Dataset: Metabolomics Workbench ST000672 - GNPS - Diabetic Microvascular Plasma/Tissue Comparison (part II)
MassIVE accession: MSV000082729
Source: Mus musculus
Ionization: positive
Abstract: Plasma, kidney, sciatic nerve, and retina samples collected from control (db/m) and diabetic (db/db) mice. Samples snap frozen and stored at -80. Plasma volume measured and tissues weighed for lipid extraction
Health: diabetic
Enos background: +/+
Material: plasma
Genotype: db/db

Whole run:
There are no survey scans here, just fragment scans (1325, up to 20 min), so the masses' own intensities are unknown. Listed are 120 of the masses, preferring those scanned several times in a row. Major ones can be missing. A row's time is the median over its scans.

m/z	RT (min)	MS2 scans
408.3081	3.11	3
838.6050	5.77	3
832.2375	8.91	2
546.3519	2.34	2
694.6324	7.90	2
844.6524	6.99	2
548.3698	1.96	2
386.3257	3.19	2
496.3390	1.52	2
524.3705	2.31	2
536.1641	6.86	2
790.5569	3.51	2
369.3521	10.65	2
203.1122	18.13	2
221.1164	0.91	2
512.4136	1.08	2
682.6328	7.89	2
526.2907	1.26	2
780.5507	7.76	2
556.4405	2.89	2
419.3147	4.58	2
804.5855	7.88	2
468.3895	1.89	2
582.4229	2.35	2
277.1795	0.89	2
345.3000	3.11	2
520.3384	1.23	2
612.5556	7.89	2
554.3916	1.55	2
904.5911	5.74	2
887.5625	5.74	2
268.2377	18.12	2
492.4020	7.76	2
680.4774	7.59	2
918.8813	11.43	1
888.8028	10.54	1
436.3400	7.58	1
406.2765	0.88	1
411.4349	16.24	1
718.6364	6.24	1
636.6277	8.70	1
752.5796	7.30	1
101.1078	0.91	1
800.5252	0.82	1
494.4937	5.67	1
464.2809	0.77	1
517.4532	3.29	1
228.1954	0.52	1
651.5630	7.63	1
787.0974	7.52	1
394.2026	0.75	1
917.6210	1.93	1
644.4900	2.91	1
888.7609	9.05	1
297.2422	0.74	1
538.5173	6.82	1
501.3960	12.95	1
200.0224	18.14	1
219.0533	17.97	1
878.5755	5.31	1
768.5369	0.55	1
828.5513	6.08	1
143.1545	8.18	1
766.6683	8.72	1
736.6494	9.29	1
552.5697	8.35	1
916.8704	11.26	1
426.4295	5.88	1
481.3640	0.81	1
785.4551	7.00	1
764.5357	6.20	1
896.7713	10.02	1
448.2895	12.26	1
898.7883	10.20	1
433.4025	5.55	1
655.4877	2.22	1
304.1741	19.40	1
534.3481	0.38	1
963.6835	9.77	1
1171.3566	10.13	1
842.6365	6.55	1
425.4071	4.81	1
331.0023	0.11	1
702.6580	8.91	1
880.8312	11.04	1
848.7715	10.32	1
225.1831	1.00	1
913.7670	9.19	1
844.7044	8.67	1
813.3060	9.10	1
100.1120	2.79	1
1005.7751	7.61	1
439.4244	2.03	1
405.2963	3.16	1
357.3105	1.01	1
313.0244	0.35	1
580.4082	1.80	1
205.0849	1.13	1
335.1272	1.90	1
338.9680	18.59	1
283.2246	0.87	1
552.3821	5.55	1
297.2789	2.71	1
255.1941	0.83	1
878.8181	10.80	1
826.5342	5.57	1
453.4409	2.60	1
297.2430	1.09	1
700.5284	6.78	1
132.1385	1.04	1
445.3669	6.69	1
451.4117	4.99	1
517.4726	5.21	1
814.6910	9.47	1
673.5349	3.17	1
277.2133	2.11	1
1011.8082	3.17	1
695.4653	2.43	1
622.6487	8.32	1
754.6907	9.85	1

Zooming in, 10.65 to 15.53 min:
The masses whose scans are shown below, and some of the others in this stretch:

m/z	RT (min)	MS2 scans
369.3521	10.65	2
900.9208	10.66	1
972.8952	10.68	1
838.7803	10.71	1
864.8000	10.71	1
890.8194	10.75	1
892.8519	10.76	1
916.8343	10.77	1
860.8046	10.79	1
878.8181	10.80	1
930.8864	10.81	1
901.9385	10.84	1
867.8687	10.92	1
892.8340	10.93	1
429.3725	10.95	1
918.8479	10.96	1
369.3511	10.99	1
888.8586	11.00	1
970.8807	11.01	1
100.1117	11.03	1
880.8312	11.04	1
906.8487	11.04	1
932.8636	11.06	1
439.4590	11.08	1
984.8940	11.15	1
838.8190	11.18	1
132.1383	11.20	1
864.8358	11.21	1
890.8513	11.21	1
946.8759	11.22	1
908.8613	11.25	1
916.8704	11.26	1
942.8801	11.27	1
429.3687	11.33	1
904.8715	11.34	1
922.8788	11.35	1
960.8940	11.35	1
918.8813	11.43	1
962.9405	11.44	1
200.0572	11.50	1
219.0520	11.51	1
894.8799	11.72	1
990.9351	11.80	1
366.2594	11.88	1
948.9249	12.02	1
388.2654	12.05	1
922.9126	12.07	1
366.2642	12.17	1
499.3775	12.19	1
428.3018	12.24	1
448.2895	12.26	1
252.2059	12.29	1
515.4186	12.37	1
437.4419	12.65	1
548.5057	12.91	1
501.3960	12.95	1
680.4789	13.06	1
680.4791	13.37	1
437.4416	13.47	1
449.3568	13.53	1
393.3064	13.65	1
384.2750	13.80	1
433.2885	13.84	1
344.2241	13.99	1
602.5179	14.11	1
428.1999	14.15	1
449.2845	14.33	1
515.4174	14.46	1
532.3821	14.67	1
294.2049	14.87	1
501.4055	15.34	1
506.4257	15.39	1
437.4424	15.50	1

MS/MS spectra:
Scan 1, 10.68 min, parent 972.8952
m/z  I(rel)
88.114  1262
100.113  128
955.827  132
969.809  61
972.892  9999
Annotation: Best ion formula, uncertain: C62H118NO6+. This scan alone may not settle the call.

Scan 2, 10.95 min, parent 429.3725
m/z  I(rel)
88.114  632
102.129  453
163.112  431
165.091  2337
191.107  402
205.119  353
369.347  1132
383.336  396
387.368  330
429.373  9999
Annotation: Composition C29H49O2+; not identified further. May be an in-source fragment.

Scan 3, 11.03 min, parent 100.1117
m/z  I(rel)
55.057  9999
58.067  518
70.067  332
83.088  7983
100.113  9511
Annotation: Best ion formula, uncertain: C6H14N+. This spectrum alone may not be enough to confirm it.

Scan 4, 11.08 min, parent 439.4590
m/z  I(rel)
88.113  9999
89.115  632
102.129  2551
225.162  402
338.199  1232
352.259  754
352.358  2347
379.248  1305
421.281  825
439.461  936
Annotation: Best ion formula, uncertain: C28H59N2O+. This scan alone may not settle the call. (p = 0.75).
Annotated peaks: 439.461: precursor | 352.358: C23H46NO+ | 102.129: C6H16N+ | 88.113: C5H14N+

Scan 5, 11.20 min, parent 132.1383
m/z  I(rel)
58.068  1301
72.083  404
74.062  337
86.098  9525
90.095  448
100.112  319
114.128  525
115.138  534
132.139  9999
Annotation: Composition C7H18NO+; not identified further. This scan alone may not settle the call. Much of the strong signal is not assigned to this ion.

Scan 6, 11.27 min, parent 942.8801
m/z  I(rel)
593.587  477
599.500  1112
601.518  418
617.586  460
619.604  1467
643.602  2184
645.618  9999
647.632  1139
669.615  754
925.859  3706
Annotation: Best ion formula, uncertain: C61H116NO5+.
Annotated peaks: 925.859: C61H113O5+ | 669.615: C45H81O3+ | 647.632: C43H83O3+ | 645.618: C43H81O3+ | 643.602: C43H79O3+ | 619.604: C41H79O3+ | 617.586: C41H77O3+ | 601.518: C39H69O4+ | 593.587: C39H77O3+

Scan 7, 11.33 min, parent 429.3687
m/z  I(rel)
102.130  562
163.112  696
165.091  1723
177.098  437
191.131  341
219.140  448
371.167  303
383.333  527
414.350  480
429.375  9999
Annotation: Composition C29H49O2+; not identified further. This scan alone may not settle the call. (p = 0.97).
Annotated peaks: 429.375: precursor | 383.333: C27H43O+ | 219.140: C14H19O2+ | 165.091: C10H13O2+ | 163.112: C11H15O+

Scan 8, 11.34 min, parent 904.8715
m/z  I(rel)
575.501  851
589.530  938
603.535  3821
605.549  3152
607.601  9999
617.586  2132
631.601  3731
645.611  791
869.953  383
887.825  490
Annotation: Best ion formula, uncertain: C58H114NO5+. Another ion of the same compound would help confirm this. (p = 0.75).
Annotated peaks: 631.601: C42H79O3+ | 617.586: C41H77O3+ | 607.601: C40H79O3+ | 605.549: C39H73O4+

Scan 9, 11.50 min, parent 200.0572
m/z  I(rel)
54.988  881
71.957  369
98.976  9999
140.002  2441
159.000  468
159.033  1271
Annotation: Probably not a sample metabolite as such: calcium adduct ion, CaC7H14NO3+. (p = 0.58)

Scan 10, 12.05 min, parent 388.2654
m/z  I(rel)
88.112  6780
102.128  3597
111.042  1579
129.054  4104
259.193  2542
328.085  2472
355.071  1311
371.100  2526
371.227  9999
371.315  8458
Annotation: Fragments with one fitting formula: 102.128 C6H16N+, 88.112 C5H14N+. No confident formula. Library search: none.

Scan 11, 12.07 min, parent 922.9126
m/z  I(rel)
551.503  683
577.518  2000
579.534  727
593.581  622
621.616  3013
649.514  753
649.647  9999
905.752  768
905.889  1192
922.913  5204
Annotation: Best ion formula, uncertain: C59H120NO5+.
Annotated peaks: 922.913: precursor | 905.889: C59H117O5+ | 649.647: C43H85O3+ | 621.616: C41H81O3+

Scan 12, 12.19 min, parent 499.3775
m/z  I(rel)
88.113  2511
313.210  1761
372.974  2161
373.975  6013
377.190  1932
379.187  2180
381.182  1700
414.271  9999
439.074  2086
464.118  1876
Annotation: Fragments with one fitting formula: 88.113 C5H14N+. No confident formula. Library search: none.

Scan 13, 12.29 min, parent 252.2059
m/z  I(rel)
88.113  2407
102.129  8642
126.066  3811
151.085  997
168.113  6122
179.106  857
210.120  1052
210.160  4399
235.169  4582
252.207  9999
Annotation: Neutral losses: C3H6 to 210.160. Fragments with one fitting formula: 102.129 C6H16N+, 88.113 C5H14N+. Formula candidates: C14H26N3O+, score 0.39. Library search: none.

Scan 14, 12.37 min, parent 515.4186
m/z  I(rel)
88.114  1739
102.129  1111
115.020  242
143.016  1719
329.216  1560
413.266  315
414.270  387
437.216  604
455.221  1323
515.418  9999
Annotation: Fragments with one fitting formula: 102.129 C6H16N+, 88.114 C5H14N+. No confident formula. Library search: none.

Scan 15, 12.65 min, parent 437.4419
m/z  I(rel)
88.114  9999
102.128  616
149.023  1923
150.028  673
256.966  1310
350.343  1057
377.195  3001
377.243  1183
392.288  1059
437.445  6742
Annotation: Fragments with one fitting formula: 102.128 C6H16N+, 88.114 C5H14N+. No confident formula. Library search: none.

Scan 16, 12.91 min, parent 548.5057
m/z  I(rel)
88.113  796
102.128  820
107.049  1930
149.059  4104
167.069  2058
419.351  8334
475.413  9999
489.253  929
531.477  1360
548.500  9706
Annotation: [M+NH4]+ of C35H62O3; probably Irganox 1076, CCCCCCCCCCCCCCCCCCOC(=O)CCc1cc(C(C)(C)C)c(O)c(C(C)(C)C)c1 or a near isomer. (p = 0.89). Class: Fatty Acyls.
Annotated peaks: 548.500: precursor | 531.477: C35H63O3+ | 475.413: C31H55O3+ | 419.351: C27H47O3+ | 149.059: C9H9O2+ | 107.049: C7H7O+
Ranked candidates for C35H62O3 [M+NH4]+: Irganox 1076, CCCCCCCCCCCCCCCCCCOC(=O)CCc1cc(C(C)(C)C)c(O)c(C(C)(C)C)c1 0.41 | not listed 0.59

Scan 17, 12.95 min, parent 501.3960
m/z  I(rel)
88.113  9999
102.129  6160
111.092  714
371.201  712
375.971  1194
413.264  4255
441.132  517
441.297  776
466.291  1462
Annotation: Fragments with one fitting formula: 111.092 C6H11N2+, 102.129 C6H16N+, 88.113 C5H14N+. No confident formula. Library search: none.

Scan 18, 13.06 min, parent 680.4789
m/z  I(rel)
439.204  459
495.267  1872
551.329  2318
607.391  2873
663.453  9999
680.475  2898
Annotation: [M+NH4]+ of C42H63O4P; probably Tris(2,4-di-tert-butylphenyl)phosphate, CC(C)(C)c1ccc(OP(=O)(Oc2ccc(C(C)(C)C)cc2C(C)(C)C)Oc2ccc(C(C)(C)C)cc2C(C)(C)C)c(C(C)(C)C)c1 or a near isomer. (p = 0.78). Class: Organic phosphoric acids and derivatives.
Annotated peaks: 680.475: precursor | 663.453: C42H64O4P+ | 607.391: C38H56O4P+ | 551.329: C34H48O4P+ | 495.267: C30H40O4P+ | 439.204: C26H32O4P+
Ranked candidates for C42H63O4P [M+NH4]+: Tris(2,4-di-tert-butylphenyl)phosphate, CC(C)(C)c1ccc(OP(=O)(Oc2ccc(C(C)(C)C)cc2C(C)(C)C)Oc2ccc(C(C)(C)C)cc2C(C)(C)C)c(C(C)(C)C)c1 0.36 | tris(3,5-ditert-butylphenyl) phosphate, CC(C)(C)c1cc(OP(=O)(Oc2cc(C(C)(C)C)cc(C(C)(C)C)c2)Oc2cc(C(C)(C)C)cc(C(C)(C)C)c2)cc(C(C)(C)C)c1 0.04 | not listed 0.60

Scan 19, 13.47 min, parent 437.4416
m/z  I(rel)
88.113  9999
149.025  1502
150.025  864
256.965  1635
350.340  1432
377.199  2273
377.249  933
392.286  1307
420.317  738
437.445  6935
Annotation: Fragments with one fitting formula: 88.113 C5H14N+. No confident formula. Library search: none.

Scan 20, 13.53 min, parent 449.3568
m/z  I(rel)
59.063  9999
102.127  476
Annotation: Best ion formula, uncertain: C26H50NaO4+. Another ion of the same compound would help confirm this.

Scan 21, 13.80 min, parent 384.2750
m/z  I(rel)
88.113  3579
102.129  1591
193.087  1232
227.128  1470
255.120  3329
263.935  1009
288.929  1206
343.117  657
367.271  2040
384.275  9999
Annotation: Fragments with one fitting formula: 102.129 C6H16N+, 88.113 C5H14N+. No confident formula. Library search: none.

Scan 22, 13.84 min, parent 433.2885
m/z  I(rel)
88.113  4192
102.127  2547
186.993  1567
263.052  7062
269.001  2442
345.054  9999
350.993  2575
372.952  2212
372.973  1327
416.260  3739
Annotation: Fragments with one fitting formula: 102.127 C6H16N+, 88.113 C5H14N+. No confident formula. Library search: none.

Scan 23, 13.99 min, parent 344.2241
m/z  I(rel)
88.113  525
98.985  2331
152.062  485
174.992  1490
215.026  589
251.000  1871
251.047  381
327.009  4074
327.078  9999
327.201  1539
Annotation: Best ion formula, uncertain: C14H34NO8+. This spectrum alone may not be enough to confirm it. Much of the strong signal is not assigned to this ion.

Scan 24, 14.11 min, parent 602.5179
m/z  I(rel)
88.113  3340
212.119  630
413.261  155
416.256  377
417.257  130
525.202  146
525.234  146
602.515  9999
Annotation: Fragments with one fitting formula: 88.113 C5H14N+. Formula candidates: C38H68NO4+, score 0.09. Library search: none.

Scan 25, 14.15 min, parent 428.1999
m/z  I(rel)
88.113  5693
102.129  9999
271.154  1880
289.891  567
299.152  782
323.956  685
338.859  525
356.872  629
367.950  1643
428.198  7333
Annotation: Fragments with one fitting formula: 102.129 C6H16N+, 88.113 C5H14N+. Formula candidates: C23H30N3O3S+, score 0.16. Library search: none.

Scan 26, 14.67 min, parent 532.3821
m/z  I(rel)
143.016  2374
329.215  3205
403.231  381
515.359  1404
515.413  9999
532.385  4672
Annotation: Best ion formula, uncertain: C28H54NO8+.

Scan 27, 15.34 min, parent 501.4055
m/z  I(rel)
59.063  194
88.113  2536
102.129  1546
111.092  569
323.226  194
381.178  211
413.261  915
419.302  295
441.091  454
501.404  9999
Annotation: Fragments with one fitting formula: 111.092 C6H11N2+, 102.129 C6H16N+, 88.113 C5H14N+. No confident formula. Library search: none.

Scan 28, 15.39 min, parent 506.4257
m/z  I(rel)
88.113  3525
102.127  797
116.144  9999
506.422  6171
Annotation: Fragments with one fitting formula: 116.144 C7H18N+, 102.127 C6H16N+, 88.113 C5H14N+. No confident formula. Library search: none.

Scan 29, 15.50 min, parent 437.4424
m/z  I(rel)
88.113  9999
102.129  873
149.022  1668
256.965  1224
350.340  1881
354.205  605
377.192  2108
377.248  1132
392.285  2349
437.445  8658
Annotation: Fragments with one fitting formula: 102.129 C6H16N+, 88.113 C5H14N+. No confident formula. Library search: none.

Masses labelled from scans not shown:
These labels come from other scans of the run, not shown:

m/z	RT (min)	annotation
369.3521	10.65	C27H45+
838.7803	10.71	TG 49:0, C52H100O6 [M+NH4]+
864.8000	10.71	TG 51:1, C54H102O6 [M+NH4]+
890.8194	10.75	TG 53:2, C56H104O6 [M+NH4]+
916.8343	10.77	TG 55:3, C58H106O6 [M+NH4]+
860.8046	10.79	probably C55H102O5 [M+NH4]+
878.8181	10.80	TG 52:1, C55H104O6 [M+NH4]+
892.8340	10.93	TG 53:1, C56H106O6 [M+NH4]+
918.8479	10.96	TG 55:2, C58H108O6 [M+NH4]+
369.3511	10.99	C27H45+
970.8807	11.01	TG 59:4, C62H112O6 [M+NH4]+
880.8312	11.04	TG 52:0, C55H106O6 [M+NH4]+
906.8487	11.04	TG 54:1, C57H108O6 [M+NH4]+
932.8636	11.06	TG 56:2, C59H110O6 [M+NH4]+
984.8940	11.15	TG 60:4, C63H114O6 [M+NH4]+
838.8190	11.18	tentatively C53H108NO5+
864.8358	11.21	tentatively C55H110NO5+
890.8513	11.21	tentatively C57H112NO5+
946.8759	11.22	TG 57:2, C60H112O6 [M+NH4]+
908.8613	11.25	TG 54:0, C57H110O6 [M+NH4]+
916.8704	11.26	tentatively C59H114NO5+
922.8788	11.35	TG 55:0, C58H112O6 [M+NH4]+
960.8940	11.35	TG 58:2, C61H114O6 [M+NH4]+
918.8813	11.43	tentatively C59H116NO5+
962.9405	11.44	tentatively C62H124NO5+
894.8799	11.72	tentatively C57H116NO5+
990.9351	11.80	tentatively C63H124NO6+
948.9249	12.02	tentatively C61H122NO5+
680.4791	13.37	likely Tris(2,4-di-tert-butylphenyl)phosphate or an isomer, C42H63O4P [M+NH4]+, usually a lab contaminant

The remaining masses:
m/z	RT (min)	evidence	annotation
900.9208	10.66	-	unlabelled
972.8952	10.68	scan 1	tentatively C62H118NO6+
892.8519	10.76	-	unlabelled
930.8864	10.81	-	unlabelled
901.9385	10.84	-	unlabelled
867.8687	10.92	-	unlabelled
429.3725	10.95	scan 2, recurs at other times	probably C29H49O2+ (perhaps background, or a peak's tail)
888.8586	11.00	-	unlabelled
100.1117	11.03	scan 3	tentatively C6H14N+
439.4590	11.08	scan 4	tentatively C28H59N2O+
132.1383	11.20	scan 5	probably C7H18NO+ (the spectrum may be mixed)
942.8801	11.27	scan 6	tentatively C61H116NO5+
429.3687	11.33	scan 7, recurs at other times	probably C29H49O2+ (perhaps background, or a peak's tail)
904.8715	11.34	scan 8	tentatively C58H114NO5+
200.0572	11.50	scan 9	probably a calcium adduct ion
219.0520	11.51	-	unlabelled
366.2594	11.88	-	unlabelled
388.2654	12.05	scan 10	unlabelled
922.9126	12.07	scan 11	tentatively C59H120NO5+
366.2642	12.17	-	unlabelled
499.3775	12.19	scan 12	unlabelled
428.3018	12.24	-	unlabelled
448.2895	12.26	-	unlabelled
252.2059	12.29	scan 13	unlabelled
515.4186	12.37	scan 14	unlabelled
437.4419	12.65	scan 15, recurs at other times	unlabelled (perhaps background, or a peak's tail)
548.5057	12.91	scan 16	likely Irganox 1076 or an isomer, C35H62O3 [M+NH4]+, usually a lab contaminant
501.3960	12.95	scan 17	unlabelled
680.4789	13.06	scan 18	likely Tris(2,4-di-tert-butylphenyl)phosphate or an isomer, C42H63O4P [M+NH4]+, usually a lab contaminant
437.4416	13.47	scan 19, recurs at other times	unlabelled (perhaps background, or a peak's tail)
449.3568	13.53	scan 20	tentatively C26H50NaO4+
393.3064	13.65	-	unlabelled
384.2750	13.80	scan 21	unlabelled
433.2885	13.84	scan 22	unlabelled
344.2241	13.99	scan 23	tentatively C14H34NO8+ (the spectrum may be mixed)
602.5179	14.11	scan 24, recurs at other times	unlabelled (perhaps background, or a peak's tail)
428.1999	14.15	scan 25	unlabelled
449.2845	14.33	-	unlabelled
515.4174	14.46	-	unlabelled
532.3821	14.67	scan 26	tentatively C28H54NO8+
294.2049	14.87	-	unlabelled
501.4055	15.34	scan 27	unlabelled
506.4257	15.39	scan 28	unlabelled
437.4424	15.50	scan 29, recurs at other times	unlabelled (perhaps background, or a peak's tail)